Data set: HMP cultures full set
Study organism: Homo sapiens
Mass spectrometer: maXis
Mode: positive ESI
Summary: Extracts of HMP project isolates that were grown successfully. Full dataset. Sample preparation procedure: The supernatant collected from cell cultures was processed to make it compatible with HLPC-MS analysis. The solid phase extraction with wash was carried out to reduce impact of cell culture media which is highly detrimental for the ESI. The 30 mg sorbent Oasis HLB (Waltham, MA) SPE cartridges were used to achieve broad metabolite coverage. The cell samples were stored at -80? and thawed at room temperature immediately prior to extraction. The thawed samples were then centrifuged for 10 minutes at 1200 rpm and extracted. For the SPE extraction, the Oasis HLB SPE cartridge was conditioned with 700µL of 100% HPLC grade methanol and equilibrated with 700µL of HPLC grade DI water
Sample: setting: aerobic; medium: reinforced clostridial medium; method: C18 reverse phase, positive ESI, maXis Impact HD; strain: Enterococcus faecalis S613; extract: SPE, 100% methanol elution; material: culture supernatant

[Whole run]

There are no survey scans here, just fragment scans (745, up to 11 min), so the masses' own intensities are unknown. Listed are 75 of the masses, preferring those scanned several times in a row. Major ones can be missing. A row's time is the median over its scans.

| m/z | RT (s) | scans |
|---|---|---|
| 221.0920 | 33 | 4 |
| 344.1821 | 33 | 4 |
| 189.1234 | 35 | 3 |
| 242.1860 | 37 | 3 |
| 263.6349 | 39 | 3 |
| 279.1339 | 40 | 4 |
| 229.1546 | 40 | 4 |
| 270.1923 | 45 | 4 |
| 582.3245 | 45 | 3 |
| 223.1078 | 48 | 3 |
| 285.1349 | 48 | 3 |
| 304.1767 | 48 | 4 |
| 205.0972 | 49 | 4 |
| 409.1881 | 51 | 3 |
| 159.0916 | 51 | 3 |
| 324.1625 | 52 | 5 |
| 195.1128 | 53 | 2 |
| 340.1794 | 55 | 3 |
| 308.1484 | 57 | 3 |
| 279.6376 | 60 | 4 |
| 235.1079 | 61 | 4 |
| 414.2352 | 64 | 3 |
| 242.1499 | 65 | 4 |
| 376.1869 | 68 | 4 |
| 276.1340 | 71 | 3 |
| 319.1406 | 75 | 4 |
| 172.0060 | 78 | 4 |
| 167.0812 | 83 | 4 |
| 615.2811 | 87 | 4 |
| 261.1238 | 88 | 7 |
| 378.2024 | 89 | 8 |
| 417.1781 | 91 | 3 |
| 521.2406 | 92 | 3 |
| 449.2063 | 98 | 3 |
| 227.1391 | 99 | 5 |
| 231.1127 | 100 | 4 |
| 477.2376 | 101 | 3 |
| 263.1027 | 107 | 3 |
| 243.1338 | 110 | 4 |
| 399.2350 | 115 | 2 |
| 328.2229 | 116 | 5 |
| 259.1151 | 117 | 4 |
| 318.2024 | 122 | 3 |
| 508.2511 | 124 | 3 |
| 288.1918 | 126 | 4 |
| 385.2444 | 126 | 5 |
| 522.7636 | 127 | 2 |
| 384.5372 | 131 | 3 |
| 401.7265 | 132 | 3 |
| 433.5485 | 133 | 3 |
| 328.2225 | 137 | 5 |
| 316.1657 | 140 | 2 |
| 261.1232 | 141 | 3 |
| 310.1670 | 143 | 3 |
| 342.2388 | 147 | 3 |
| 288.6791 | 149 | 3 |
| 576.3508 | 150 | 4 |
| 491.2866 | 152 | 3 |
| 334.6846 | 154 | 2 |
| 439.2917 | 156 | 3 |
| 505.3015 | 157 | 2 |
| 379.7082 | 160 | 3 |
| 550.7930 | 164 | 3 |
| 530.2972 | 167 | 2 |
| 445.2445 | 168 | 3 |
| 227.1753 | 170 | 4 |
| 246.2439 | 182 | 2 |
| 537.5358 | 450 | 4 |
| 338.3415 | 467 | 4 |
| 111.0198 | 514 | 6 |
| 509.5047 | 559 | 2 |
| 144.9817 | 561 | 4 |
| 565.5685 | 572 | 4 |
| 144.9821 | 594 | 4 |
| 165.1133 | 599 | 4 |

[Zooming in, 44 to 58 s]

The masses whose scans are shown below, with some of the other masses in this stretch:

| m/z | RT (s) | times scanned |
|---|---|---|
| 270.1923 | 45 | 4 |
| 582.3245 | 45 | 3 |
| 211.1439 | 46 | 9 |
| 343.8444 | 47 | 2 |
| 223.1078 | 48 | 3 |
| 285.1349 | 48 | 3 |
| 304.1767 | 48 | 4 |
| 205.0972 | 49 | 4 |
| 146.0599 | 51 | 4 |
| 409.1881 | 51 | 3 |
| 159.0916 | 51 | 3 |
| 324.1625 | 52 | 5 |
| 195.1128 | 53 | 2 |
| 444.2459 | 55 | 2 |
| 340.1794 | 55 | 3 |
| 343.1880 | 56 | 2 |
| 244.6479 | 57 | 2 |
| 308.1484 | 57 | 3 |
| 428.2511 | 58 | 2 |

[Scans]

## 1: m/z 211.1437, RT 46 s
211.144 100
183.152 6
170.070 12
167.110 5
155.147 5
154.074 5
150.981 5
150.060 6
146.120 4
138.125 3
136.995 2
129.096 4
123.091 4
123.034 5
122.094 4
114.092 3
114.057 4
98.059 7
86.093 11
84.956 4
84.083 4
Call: Ion formula C11H19N2O2+; adduct and structure open.

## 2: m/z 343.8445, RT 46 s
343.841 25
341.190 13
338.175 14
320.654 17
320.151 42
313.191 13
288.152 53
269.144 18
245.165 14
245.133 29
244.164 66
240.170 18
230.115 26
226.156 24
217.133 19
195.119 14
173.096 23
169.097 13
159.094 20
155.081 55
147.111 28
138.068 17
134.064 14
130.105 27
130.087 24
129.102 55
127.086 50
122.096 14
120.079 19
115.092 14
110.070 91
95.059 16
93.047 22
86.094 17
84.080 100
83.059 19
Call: Small ions: 130.087 C6H12NO2+, 122.096 C8H12N+, 84.080 C5H10N+. Often a marker: 84.080 (lysine or pipecolate immonium); isomers are possible.

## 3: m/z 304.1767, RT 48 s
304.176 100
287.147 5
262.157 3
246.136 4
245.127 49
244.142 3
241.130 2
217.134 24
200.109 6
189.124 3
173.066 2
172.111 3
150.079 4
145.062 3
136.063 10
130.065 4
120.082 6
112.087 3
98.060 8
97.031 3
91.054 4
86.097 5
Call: [M+H]+ of C15H21N5O2; probably N=C(N)NCCCC1NC(=O)C(Cc2ccccc2)NC1=O or a near isomer. (p = 0.72). Class: Carboxylic acids and derivatives.
Peak formulas, by exact mass:
m/z 86.097 C5H12N+
m/z 91.054 C7H7+
m/z 98.060 C5H8NO+
m/z 112.087 C5H10N3+
m/z 130.065 C9H8N+
m/z 136.063 C7H8N2O+•
m/z 172.111 C12H14N+
m/z 217.134 C13H17N2O+
m/z 245.127 C14H17N2O2+
m/z 304.176 C15H22N5O2+ precursor

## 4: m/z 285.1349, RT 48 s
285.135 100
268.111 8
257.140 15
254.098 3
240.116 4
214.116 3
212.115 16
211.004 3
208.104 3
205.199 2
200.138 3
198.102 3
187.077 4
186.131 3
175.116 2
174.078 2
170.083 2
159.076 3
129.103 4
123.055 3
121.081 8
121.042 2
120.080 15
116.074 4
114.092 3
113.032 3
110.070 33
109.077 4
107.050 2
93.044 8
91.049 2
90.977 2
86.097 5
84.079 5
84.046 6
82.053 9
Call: Likely formula C15H16N4O2 ([M+H]+, ion C15H17N4O2+). (p = 0.75).
Possible structures for C15H16N4O2 [M+H]+ (probability):
0.44 CYCLO(-HIS-PHE), O=C1NC(Cc2cnc[nH]2)C(=O)NC1Cc1ccccc1
0.56 none of these
Peak formulas, by exact mass:
m/z 84.079 C5H10N+
m/z 86.097 C5H12N+
m/z 91.049 C2H7N2O2+
m/z 93.044 C5H5N2+
m/z 107.050 C7H7O+
m/z 110.070 C5H8N3+
m/z 114.092 C6H12NO+
m/z 123.055 C6H7N2O+
m/z 198.102 C12H12N3+
m/z 257.140 C14H17N4O+
m/z 285.135 C15H17N4O2+ precursor

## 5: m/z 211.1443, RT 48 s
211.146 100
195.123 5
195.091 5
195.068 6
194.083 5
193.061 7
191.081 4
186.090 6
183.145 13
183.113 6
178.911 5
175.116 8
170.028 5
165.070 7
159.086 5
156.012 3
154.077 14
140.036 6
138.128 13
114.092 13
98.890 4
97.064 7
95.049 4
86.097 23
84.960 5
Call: Neutral losses: C2H4 to 183.113. Small ions: 138.128 C9H16N+, 114.092 C6H12NO+, 86.097 C5H12N+. Often a marker: 86.097 (leucine or isoleucine immonium); isomers are possible.

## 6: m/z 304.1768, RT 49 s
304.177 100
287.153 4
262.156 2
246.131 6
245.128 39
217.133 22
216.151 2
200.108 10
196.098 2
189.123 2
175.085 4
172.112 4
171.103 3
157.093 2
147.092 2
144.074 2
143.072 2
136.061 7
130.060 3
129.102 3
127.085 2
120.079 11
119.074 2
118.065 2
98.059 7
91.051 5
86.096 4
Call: [M+H]+ of C15H21N5O2; probably N=C(N)NCCCC1NC(=O)C(Cc2ccccc2)NC1=O or a near isomer. (p = 0.76).
Peak formulas, by exact mass:
m/z 86.096 C5H12N+
m/z 98.059 C5H8NO+
m/z 118.065 C8H8N+
m/z 129.102 C6H13N2O+
m/z 130.060 C4H8N3O2+
m/z 136.061 C5H6N5+
m/z 147.092 C9H11N2+
m/z 172.112 C12H14N+
m/z 175.085 C10H11N2O+
m/z 200.108 C13H14NO+
m/z 216.151 C13H18N3+
m/z 217.133 C13H17N2O+
m/z 245.128 C14H17N2O2+
m/z 262.156 C14H20N3O2+
m/z 304.177 C15H22N5O2+ precursor

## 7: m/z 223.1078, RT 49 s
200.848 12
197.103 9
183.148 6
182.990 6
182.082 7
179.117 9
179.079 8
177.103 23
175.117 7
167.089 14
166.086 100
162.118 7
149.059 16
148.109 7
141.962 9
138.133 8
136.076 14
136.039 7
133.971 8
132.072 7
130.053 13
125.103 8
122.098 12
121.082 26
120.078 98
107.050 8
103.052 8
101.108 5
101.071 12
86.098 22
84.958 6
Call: [M+H]+ of C11H14N2O3; probably Glycyl-phenylalanine, NCC(=O)NC(Cc1ccccc1)C(=O)O or a near isomer. (p = 0.86).
Peak formulas, by exact mass:
m/z 101.071 C4H9N2O+
m/z 107.050 C7H7O+
m/z 130.053 C8H6N2+•
m/z 136.039 C7H6NO2+
m/z 136.076 C8H10NO+
m/z 149.059 C9H9O2+
m/z 166.086 C9H12NO2+
m/z 179.117 C10H15N2O+

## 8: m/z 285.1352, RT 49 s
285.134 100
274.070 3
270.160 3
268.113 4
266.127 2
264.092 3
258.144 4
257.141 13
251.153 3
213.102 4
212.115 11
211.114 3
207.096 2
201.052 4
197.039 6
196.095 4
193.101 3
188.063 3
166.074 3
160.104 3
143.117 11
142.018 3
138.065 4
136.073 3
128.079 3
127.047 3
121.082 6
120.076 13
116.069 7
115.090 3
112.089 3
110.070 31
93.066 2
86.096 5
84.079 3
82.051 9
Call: Ion formula probably C15H17N4O2+. (p = 0.58).
Possible structures for C15H16N4O2 [M+H]+ (probability):
0.38 CYCLO(-HIS-PHE), O=C1NC(Cc2cnc[nH]2)C(=O)NC1Cc1ccccc1
0.62 none of these
Peak formulas, by exact mass:
m/z 86.096 C5H12N+
m/z 93.066 C2H9N2O2+
m/z 110.070 C5H8N3+
m/z 138.065 C6H8N3O+
m/z 196.095 C8H12N4O2+•
m/z 201.052 C10H7N3O2+•
m/z 213.102 C13H13N2O+
m/z 257.141 C14H17N4O+
m/z 285.134 C15H17N4O2+ precursor

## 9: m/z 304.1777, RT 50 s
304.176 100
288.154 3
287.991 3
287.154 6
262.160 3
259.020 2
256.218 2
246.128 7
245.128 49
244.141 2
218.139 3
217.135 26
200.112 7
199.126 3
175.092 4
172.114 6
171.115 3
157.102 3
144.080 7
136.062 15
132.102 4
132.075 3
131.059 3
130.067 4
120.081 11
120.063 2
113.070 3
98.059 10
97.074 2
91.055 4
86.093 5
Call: [M+H]+ of C15H21N5O2; probably N=C(N)NCCCC1NC(=O)C(Cc2ccccc2)NC1=O or a near isomer. (p = 0.74).
Peak formulas, by exact mass:
m/z 113.070 C5H9N2O+
m/z 132.075 C4H10N3O2+
m/z 132.102 C6H14NO2+
m/z 136.062 C5H6N5+
m/z 144.080 C10H10N+
m/z 157.102 C12H13+
m/z 245.128 C14H17N2O2+
m/z 304.176 C15H22N5O2+ precursor

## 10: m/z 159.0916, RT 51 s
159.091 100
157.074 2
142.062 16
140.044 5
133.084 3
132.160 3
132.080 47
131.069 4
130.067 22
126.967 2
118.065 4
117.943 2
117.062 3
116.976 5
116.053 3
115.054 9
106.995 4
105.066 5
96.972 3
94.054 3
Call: Likely formula C10H10N2 ([M+H]+, ion C10H11N2+). A better scan would help confirm this. (p = 0.90).
Possible structures for C10H10N2 [M+H]+ (probability):
0.26 1,2,3,4-tetrahydropyrrolo[2,3-b]indole, c1ccc2c3c([nH]c2c1)NCC3
0.06 4-(1H-pyridin-4-ylidene)-1H-pyridine, C1=CC(=C2C=CNC=C2)C=CN1
0.04 3-(aziridin-2-yl)-1H-indole, c1ccc2c(C3CN3)c[nH]c2c1
0.04 1,2,3,4-tetrahydropyrrolo[3,4-b]indole, c1ccc2c3c([nH]c2c1)CNC3
0.03 2-(1H-indol-3-yl)ethanimine, N=CCc1c[nH]c2ccccc12
0.57 none of these
Peak formulas, by exact mass:
m/z 115.054 C9H7+
m/z 118.065 C8H8N+
m/z 132.080 C9H10N+
m/z 159.091 C10H11N2+ precursor

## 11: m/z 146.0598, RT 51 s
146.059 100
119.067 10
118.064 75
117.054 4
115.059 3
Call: Ion formula C9H8NO+; adduct and structure open. A better scan would help confirm this. (p = 0.98).
Peak formulas, by exact mass:
m/z 118.064 C8H8N+
m/z 146.059 C9H8NO+ precursor

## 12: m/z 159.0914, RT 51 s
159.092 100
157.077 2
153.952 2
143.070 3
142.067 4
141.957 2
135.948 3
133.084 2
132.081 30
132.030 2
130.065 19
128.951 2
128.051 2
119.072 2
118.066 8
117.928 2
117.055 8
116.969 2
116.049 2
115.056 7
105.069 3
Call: Ion formula C10H11N2+; adduct and structure open. A better scan would help confirm this. (p = 0.98).
Possible structures (probability):
0.17 1,2,3,4-tetrahydropyrrolo[2,3-b]indole, c1ccc2c3c([nH]c2c1)NCC3 as [M+H]+
0.03 2-amino-1-(1H-indol-3-yl)ethanol, NCC(O)c1c[nH]c2ccccc12 as [M+H-H2O]+
0.80 none of these
Peak formulas, by exact mass:
m/z 105.069 C8H9+
m/z 116.049 C8H6N+
m/z 118.066 C8H8N+
m/z 130.065 C9H8N+
m/z 132.081 C9H10N+
m/z 159.092 C10H11N2+ precursor

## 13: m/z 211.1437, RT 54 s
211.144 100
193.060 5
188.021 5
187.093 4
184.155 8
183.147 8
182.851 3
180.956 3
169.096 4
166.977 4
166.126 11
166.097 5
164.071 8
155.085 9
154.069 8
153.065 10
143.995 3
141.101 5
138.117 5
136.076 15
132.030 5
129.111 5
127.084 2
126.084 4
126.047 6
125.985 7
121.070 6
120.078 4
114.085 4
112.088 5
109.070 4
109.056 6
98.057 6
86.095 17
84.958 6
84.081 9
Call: Ion formula C11H19N2O2+; adduct and structure open.

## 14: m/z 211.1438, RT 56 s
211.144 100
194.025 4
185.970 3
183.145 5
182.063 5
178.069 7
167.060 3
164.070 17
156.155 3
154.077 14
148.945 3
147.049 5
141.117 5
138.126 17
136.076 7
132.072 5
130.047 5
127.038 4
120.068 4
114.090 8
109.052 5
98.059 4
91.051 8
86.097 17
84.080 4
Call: Ion formula C11H19N2O2+; adduct and structure open.

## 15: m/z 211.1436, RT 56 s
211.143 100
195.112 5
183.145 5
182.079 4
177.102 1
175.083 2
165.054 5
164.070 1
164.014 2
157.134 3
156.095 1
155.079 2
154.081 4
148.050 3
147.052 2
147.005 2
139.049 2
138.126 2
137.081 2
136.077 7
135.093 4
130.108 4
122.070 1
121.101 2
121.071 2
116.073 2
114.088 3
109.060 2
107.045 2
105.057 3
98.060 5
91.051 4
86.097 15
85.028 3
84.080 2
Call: Ion formula C11H19N2O2+; adduct and structure open. A better scan would help confirm this.

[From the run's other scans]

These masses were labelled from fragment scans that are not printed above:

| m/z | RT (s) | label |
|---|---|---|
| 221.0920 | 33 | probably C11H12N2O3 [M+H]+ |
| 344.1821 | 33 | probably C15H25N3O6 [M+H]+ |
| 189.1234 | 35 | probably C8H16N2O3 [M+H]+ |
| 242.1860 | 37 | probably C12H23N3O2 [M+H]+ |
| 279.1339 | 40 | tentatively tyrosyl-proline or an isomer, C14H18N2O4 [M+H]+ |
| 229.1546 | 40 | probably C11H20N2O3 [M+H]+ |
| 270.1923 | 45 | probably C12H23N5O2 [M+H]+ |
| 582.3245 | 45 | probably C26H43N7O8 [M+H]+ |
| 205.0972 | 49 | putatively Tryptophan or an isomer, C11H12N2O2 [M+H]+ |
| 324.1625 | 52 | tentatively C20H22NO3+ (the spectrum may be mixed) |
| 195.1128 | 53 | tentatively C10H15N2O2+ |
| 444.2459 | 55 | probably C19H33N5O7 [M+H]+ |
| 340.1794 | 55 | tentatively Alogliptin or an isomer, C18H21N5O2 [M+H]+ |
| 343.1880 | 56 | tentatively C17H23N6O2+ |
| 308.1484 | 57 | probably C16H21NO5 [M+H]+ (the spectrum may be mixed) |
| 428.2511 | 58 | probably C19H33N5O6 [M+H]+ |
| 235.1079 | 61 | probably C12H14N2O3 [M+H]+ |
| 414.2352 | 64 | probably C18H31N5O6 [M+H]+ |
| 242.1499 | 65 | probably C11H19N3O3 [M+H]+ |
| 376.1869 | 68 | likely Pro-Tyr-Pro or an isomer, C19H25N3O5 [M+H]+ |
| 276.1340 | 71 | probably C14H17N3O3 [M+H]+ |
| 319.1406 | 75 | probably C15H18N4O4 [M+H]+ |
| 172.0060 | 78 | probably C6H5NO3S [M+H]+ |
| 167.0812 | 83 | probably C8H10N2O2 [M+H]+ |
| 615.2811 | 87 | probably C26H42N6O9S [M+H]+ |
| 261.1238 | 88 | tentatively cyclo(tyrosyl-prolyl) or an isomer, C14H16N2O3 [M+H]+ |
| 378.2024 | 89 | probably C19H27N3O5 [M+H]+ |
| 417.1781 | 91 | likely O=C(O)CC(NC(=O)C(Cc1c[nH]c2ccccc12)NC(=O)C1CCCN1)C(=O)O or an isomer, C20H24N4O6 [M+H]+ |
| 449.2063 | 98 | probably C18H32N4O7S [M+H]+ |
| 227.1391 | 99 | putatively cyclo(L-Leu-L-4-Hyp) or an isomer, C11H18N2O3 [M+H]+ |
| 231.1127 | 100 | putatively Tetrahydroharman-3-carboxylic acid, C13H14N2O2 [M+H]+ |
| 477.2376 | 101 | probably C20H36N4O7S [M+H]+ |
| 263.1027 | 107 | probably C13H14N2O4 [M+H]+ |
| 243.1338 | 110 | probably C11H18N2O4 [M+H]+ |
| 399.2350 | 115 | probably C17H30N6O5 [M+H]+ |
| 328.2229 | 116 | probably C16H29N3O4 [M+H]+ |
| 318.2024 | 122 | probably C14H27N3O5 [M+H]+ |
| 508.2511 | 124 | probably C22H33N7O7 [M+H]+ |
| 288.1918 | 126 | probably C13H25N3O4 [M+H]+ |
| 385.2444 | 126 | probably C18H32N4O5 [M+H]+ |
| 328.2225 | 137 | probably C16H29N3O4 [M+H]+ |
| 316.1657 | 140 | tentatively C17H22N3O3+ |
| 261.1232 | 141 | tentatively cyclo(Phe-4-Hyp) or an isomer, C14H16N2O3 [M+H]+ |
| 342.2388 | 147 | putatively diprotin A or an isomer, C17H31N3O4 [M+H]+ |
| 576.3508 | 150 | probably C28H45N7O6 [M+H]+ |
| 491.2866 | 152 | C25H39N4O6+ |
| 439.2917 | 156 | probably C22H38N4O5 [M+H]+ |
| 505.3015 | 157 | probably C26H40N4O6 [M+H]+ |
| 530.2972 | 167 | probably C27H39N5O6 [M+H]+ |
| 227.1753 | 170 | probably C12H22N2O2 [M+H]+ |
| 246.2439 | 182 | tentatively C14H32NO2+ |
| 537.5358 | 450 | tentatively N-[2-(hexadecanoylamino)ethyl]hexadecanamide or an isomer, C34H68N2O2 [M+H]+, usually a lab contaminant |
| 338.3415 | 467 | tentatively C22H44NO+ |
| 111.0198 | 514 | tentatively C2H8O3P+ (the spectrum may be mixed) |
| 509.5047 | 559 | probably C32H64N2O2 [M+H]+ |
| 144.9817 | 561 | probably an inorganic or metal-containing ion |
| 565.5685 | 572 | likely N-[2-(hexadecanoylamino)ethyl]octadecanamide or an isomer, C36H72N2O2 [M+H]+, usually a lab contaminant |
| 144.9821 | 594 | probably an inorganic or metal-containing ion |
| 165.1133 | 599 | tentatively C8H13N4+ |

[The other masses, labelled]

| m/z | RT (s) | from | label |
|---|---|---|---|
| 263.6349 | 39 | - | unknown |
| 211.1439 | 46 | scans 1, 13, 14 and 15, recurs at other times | probably C11H19N2O2+ (perhaps background, or a peak's tail) |
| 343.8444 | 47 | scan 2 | unknown |
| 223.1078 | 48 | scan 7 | likely Glycyl-phenylalanine or an isomer, C11H14N2O3 [M+H]+ |
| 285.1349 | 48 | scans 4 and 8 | probably C15H16N4O2 [M+H]+ |
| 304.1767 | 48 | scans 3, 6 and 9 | likely N=C(N)NCCCC1NC(=O)C(Cc2ccccc2)NC1=O or an isomer, C15H21N5O2 [M+H]+ |
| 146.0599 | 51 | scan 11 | probably C9H8NO+ |
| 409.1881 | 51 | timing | probably [2M+H]+ of the molecule that gives 205.0972 (putatively Tryptophan or an isomer) |
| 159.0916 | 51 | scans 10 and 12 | probably C10H10N2 [M+H]+ |
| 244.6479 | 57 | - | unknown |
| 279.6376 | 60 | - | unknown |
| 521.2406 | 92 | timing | probably [2M+H]+ of the molecule that gives 261.1238 (tentatively cyclo(tyrosyl-prolyl) or an isomer) |
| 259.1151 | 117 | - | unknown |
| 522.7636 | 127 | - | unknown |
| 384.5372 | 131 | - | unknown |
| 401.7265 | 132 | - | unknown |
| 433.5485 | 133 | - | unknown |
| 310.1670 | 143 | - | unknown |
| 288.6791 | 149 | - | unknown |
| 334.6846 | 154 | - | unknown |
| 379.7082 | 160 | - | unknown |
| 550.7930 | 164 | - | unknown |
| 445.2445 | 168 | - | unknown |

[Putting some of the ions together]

- At 49 s, 2 masses probably come from one molecule, putatively Tryptophan or an isomer (C11H12N2O2): 205.0972 [M+H]+ and 409.1881 [2M+H]+.
- At 88 s, 2 masses probably come from one molecule, tentatively cyclo(tyrosyl-prolyl) or an isomer (C14H16N2O3): 261.1238 [M+H]+ and 521.2406 [2M+H]+.